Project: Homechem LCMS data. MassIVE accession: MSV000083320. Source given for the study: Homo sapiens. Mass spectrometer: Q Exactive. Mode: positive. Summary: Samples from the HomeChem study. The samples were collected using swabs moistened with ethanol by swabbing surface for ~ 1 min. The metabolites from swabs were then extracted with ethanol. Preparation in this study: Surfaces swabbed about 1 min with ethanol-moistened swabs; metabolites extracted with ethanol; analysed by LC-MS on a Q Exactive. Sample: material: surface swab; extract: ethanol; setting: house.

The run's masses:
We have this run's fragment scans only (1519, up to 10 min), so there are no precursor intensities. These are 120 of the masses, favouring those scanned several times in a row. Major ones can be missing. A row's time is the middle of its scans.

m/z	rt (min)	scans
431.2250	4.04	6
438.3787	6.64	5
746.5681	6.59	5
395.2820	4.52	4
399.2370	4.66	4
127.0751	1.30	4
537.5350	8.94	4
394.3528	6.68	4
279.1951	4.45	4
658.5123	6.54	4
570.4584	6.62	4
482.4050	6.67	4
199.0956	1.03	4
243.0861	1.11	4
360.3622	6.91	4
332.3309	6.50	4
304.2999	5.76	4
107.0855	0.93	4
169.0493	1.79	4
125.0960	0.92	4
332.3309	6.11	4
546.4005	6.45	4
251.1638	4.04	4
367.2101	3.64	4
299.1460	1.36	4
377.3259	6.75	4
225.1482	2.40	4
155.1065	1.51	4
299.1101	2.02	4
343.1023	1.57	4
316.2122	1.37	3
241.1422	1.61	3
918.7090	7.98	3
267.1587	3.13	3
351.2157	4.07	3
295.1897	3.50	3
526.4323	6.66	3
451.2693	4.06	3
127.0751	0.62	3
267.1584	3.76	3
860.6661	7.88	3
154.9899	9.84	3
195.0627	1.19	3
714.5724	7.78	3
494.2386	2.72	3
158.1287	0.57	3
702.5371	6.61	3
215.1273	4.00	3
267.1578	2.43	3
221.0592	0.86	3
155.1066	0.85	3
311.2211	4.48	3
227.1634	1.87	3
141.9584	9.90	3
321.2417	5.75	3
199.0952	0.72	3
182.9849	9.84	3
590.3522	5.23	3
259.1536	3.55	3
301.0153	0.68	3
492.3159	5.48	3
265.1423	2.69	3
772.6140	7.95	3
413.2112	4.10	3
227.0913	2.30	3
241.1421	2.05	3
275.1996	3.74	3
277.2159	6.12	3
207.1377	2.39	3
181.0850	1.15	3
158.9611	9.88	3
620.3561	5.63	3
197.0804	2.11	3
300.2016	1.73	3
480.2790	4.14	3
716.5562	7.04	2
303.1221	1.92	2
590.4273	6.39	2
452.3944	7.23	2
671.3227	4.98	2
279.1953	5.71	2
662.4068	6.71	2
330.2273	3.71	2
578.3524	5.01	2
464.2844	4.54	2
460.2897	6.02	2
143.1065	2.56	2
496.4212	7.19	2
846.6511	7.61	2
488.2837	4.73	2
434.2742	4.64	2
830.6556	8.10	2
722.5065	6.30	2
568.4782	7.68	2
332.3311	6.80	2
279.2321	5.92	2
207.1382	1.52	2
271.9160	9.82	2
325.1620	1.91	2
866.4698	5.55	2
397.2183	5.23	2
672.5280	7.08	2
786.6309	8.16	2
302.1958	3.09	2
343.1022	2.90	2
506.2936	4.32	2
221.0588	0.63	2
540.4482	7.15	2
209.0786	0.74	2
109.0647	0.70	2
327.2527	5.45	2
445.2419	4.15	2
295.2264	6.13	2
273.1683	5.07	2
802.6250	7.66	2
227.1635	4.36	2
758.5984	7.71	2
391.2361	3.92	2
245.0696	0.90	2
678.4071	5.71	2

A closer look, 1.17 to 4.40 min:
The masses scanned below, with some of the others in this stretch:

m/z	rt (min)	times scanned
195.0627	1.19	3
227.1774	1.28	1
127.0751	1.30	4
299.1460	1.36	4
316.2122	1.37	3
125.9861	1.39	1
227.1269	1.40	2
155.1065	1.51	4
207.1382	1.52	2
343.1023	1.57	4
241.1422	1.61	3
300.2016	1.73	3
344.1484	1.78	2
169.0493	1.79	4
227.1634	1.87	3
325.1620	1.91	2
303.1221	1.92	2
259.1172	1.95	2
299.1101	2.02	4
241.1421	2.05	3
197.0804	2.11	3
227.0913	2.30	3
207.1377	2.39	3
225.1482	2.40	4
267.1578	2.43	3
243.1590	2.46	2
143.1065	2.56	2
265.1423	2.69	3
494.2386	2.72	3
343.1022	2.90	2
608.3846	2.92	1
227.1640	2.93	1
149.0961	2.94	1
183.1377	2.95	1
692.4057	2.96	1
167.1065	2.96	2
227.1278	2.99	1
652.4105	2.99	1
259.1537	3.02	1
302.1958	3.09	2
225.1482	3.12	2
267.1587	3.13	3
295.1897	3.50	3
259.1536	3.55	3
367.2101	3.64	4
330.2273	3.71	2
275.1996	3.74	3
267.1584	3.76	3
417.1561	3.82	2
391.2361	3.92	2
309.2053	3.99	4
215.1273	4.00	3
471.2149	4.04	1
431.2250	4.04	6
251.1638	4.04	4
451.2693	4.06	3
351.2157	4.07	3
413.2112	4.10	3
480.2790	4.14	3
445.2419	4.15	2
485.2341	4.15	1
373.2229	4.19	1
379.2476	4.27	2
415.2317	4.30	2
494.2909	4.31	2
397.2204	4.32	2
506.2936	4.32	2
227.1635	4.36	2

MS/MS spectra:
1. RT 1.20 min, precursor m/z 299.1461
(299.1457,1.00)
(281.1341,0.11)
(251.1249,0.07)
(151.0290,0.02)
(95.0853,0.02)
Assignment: Ion formula C13H24NaO6+; adduct and structure open. This scan alone may not settle the call.

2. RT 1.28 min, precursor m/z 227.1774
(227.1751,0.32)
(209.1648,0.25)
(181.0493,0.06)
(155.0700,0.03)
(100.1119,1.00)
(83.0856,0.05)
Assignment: By mass alone: 83.0856 C6H11+. Formula: undetermined. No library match.

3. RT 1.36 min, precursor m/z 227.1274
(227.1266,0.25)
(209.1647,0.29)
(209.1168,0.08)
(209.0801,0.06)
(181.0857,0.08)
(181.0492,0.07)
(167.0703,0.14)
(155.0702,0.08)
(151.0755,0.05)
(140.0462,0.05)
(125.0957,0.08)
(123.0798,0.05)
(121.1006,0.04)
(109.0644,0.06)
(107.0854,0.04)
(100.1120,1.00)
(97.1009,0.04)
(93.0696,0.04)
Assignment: Ion C12H19O4+, likely [M+H]+ of C12H18O4; structure open. Much of the strong signal is not assigned to this ion.

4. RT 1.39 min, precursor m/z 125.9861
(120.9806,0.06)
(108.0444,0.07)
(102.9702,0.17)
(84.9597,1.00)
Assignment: Reads as calcium adduct ion (CaC3H4NO2+). (p = 0.65)

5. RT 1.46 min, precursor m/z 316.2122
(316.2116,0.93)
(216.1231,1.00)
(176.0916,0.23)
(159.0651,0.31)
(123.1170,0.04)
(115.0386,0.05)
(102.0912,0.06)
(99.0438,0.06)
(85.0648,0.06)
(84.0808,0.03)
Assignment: [M+H]+ of C16H29NO5; best candidate, uncertain: COC(=O)CCC(=O)OCCN1C(C)(C)CC(O)CC1(C)C. (p = 0.65).
Structure candidates for C16H29NO5 [M+H]+, most likely first: COC(=O)CCC(=O)OCCN1C(C)(C)CC(O)CC1(C)C (65%); C=C(CC(=O)OC)OOCCN1C(C)(C)CC(O)CC1(C)C (6%); COC(=O)CCC(=O)OCCN1C(C)(C)CCC(O)C1(C)C (3%); something else (26%)

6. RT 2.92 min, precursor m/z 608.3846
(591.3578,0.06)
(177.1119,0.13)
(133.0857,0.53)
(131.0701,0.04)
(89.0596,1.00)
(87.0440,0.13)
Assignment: [M+NH4]+ of C26H54O14. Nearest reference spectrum HO-PEG13-OH, C(COCCOCCOCCOCCOCCOCCO)OCCOCCOCCOCCOCCOCCO; the fit is partial, so an isomer is as likely.

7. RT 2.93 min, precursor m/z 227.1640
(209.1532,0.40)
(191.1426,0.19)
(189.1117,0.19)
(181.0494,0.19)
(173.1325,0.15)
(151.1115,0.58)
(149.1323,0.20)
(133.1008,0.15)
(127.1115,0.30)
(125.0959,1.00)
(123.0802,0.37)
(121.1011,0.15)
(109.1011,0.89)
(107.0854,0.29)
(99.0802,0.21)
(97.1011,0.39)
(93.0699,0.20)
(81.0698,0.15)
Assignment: Ion formula C13H23O3+; adduct and structure open. (p = 1.00)

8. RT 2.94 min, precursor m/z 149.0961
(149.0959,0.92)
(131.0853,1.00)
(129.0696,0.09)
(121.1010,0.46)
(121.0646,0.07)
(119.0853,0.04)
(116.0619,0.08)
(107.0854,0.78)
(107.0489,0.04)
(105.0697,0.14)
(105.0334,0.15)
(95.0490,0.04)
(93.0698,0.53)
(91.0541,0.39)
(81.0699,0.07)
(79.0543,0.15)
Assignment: Ion formula C10H13O+; adduct and structure open. (p = 1.00)

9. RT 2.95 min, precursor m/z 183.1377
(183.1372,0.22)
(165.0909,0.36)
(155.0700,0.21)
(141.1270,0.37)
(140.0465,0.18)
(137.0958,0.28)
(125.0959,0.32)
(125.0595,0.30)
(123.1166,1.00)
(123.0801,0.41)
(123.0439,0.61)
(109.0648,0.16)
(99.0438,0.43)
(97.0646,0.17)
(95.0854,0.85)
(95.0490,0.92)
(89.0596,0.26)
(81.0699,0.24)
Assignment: Ion formula C11H19O2+; adduct and structure open. (p = 1.00)

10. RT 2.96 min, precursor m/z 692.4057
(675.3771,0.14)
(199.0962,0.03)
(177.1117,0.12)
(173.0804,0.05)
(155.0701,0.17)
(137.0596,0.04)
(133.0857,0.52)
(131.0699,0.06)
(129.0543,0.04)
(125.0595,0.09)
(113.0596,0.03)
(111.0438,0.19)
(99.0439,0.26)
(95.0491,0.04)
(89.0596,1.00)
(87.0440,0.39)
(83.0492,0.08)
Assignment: Ion C30H62NO16+, likely [M+NH4]+ of C30H58O16; structure open. (p = 0.98)

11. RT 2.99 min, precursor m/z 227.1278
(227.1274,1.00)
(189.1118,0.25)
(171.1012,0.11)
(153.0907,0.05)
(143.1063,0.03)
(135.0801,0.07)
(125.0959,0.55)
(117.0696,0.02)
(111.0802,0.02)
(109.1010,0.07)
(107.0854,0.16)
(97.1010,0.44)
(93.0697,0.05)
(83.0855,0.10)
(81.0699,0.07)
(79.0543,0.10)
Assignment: Ion formula C12H19O4+; adduct and structure open. (p = 1.00)

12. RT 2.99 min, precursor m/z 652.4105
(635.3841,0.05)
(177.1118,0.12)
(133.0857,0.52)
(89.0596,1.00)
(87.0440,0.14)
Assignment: Formula C28H58O15, ion [M+NH4]+. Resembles HO-PEG14-OH (O(CCOCCOCCOCCOCCOCCO)CCOCCOCCOCCOCCOCCOCCOCCO) but not peak for peak; possibly an isomer.

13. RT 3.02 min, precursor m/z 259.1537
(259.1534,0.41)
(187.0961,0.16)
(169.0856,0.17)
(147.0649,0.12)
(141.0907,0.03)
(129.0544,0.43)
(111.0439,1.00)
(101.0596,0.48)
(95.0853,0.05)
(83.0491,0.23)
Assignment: Best ion formula, uncertain: C13H23O5+. (p = 0.67)

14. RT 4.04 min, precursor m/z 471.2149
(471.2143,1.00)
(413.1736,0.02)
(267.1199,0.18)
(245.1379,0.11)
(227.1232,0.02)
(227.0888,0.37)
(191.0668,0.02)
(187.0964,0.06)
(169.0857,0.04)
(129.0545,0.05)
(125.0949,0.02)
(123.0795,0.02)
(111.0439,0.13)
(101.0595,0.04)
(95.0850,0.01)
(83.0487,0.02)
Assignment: By mass alone: 129.0545 C6H9O3+, 111.0439 C6H7O2+, 101.0595 C5H9O2+, 83.0487 C5H7O+. Formula: undetermined. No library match.

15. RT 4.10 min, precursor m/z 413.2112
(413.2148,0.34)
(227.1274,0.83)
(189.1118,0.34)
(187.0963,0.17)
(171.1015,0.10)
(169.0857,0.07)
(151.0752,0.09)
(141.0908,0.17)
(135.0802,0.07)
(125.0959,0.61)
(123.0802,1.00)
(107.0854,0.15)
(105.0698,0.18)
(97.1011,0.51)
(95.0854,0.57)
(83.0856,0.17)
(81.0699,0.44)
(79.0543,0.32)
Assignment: Tentatively latrunculin B, CC1=CC(=O)OC2CC(CCC(C)C=CCC1)OC(O)(C1CSC(=O)N1)C2 or a related isomer (C20H29NO5S, [M+NH4]+). This scan alone may not settle the call. (p = 0.53).
Structure candidates for C20H29NO5S [M+NH4]+, most likely first: latrunculin B, CC1=CC(=O)OC2CC(CCC(C)C=CCC1)OC(O)(C1CSC(=O)N1)C2 (38%); something else (62%)

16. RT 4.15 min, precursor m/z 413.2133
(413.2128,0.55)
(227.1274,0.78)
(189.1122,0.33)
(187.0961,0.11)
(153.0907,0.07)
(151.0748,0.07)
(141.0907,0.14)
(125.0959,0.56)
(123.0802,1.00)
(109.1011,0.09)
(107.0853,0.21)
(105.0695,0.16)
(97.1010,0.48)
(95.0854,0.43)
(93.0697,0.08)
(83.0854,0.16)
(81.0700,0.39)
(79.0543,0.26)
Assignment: Best ion formula, uncertain: C19H34NaO8+.

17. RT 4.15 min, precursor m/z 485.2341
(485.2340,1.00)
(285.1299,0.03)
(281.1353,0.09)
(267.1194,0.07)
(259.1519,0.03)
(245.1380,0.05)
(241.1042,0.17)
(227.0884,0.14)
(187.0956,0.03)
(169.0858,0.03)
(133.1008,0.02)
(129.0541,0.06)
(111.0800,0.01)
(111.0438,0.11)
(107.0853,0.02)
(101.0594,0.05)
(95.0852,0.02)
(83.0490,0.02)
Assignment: Ion C22H38NaO10+, likely [M+Na]+ of C22H38O10; structure open. (p = 0.85)

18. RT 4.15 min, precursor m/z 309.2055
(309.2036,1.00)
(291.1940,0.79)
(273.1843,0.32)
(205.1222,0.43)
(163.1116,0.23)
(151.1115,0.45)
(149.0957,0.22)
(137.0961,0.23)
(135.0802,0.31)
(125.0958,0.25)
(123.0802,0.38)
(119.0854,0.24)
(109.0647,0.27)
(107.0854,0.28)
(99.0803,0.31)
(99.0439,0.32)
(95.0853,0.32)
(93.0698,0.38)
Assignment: Neutral losses: H2O to 291.1940, 2 H2O to 273.1843. By mass alone: 151.1115 C10H15O+, 123.0802 C8H11O+, 99.0439 C5H7O2+, 95.0853 C7H11+, 93.0698 C7H9+. Formula: undetermined. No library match.

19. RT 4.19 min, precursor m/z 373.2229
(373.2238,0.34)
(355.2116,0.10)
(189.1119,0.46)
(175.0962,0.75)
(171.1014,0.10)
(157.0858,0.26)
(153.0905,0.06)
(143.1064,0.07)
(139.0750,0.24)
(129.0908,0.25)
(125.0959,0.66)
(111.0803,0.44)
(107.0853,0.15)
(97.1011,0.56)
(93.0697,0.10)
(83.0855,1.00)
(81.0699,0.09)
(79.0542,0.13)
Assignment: Neutral losses: H2O to 355.2116. Best ion formula, uncertain: C19H33O7+. Another ion of the same compound would help confirm this. (p = 0.67)

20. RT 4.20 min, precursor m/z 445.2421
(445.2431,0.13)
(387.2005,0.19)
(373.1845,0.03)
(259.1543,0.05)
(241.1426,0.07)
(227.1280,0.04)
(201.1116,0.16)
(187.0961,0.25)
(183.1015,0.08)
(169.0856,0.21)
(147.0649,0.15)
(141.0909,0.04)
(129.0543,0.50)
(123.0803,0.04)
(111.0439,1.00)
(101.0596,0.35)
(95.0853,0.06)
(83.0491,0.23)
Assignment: Best ion formula, uncertain: C22H37O9+. This scan alone may not settle the call. (p = 0.83)

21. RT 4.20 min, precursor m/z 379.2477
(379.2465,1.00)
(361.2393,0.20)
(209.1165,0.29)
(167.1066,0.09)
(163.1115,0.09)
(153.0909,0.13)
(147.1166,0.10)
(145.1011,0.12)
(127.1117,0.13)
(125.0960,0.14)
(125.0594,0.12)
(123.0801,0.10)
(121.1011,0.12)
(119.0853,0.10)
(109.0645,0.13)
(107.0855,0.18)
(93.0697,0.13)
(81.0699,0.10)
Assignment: Ion C22H35O5+, likely [M+H]+ of C22H34O5; structure open. (p = 0.84).
Structure candidates for C22H34O5 [M+H]+, most likely first: C=C1C=CC(C(C)CCC)OC(=O)C(C)C(O)C2OC2C(C)CC2OC2C1 (6%); CCC1OC(C(C)=CC(C)C=CC2CC(OC)=C(C)C(=O)O2)CCC1(C)O (4%); something else (90%)

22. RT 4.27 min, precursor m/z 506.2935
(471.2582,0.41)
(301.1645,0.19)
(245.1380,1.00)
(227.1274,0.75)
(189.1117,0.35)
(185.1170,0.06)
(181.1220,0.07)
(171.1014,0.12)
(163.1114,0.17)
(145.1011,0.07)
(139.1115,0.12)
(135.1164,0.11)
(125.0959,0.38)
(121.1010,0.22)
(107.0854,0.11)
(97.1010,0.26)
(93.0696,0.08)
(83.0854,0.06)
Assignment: Best ion formula, uncertain: C24H44NO10+. (p = 0.88)

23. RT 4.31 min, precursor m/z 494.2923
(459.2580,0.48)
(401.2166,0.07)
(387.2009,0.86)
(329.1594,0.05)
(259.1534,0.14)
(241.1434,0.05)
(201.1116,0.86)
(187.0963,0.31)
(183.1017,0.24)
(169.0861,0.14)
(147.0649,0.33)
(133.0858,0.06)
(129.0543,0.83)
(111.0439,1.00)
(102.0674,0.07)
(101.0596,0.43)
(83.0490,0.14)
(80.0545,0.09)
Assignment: By mass alone: 147.0649 C6H11O4+, 129.0543 C6H9O3+, 111.0439 C6H7O2+, 101.0596 C5H9O2+, 83.0490 C5H7O+. Tentative formulas, best first: C27H44NO5S+, score 0.29. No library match.

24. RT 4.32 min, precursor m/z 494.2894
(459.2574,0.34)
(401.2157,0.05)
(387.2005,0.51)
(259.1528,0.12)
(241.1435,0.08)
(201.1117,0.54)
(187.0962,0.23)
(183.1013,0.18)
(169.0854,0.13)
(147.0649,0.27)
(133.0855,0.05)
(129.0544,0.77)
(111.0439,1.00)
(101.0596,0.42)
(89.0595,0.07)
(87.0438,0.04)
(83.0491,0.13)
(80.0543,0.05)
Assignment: By mass alone: 147.0649 C6H11O4+, 129.0544 C6H9O3+, 111.0439 C6H7O2+, 101.0596 C5H9O2+, 83.0491 C5H7O+. Tentative formulas, best first: C30H40NO5+, score 0.60. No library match.

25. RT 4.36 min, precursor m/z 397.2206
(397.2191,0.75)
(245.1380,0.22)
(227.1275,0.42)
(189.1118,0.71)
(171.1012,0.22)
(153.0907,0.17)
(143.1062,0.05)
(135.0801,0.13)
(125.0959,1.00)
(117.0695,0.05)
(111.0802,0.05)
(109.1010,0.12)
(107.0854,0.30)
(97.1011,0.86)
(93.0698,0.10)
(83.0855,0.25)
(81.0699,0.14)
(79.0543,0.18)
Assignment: Best ion formula, uncertain: C19H34NaO7+. Another ion of the same compound would help confirm this. (p = 0.64)

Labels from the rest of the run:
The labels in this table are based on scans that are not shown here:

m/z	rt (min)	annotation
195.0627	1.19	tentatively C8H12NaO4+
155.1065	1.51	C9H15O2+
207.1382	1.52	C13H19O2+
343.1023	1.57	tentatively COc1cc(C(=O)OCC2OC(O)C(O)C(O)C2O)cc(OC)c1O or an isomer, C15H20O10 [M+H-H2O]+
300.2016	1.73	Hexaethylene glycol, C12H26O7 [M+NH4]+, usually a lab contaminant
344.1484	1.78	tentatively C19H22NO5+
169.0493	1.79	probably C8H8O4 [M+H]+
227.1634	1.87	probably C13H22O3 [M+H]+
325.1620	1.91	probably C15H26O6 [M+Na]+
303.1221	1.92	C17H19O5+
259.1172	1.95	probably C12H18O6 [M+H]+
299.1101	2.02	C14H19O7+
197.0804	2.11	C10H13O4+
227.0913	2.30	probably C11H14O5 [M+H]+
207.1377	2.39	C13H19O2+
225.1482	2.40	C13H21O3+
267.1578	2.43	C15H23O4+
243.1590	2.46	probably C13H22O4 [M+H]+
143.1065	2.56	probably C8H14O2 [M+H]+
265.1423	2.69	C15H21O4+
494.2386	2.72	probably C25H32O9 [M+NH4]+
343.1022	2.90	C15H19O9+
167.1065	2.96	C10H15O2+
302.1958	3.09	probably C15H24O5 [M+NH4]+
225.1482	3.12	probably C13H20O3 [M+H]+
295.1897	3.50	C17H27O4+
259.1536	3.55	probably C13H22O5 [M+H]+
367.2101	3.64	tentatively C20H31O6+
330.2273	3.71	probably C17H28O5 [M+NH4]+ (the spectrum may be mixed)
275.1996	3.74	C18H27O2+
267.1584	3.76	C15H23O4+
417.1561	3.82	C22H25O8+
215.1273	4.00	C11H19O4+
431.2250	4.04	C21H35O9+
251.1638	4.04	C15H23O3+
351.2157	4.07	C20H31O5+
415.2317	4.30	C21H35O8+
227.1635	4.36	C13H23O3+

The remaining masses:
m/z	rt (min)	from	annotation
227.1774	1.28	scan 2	unlabelled
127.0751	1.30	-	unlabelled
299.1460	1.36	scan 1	probably C13H24NaO6+
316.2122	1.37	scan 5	tentatively COC(=O)CCC(=O)OCCN1C(C)(C)CC(O)CC1(C)C, C16H29NO5 [M+H]+, usually a lab contaminant
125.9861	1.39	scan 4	probably a calcium adduct ion
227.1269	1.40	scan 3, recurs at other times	probably C12H18O4 [M+H]+ (the spectrum may be mixed) (perhaps background, or a peak's tail)
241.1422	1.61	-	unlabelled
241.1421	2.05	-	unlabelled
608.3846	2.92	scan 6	tentatively HO-PEG13-OH or an isomer, C26H54O14 [M+NH4]+, usually a lab contaminant
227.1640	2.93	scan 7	C13H23O3+
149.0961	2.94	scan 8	C10H13O+
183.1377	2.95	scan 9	C11H19O2+
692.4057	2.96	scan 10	probably C30H58O16 [M+NH4]+, in a PEG-type series, so probably a contaminant
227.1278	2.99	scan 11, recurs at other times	C12H19O4+ (perhaps background, or a peak's tail)
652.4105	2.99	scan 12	tentatively HO-PEG14-OH or an isomer, C28H58O15 [M+NH4]+, usually a lab contaminant
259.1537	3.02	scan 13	tentatively C13H23O5+
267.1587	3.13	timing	probably [M+H-H2O]+ of the molecule that gives 302.1958 (C15H24O5)
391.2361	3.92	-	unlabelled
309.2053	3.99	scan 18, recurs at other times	unlabelled (perhaps background, or a peak's tail)
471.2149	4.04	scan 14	unlabelled
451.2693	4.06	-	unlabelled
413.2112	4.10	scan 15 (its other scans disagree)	tentatively latrunculin B or an isomer, C20H29NO5S [M+NH4]+
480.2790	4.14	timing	probably [M+NH4]+ of the molecule that gives 485.2341 (C22H38O10)
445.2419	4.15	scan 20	tentatively C22H37O9+
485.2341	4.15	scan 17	probably C22H38O10 [M+Na]+
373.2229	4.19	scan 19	tentatively C19H33O7+
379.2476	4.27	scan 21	probably C22H34O5 [M+H]+
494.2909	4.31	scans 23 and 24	unlabelled
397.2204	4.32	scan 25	tentatively C19H34NaO7+
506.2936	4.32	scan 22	tentatively C24H44NO10+

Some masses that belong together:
- At 3.09 min, 2 masses probably come from one molecule, C15H24O5: 302.1958 [M+NH4]+ and 267.1587 [M+H-H2O]+.
- At 4.15 min, 2 masses probably come from one molecule, C22H38O10: 485.2341 [M+Na]+ and 480.2790 [M+NH4]+.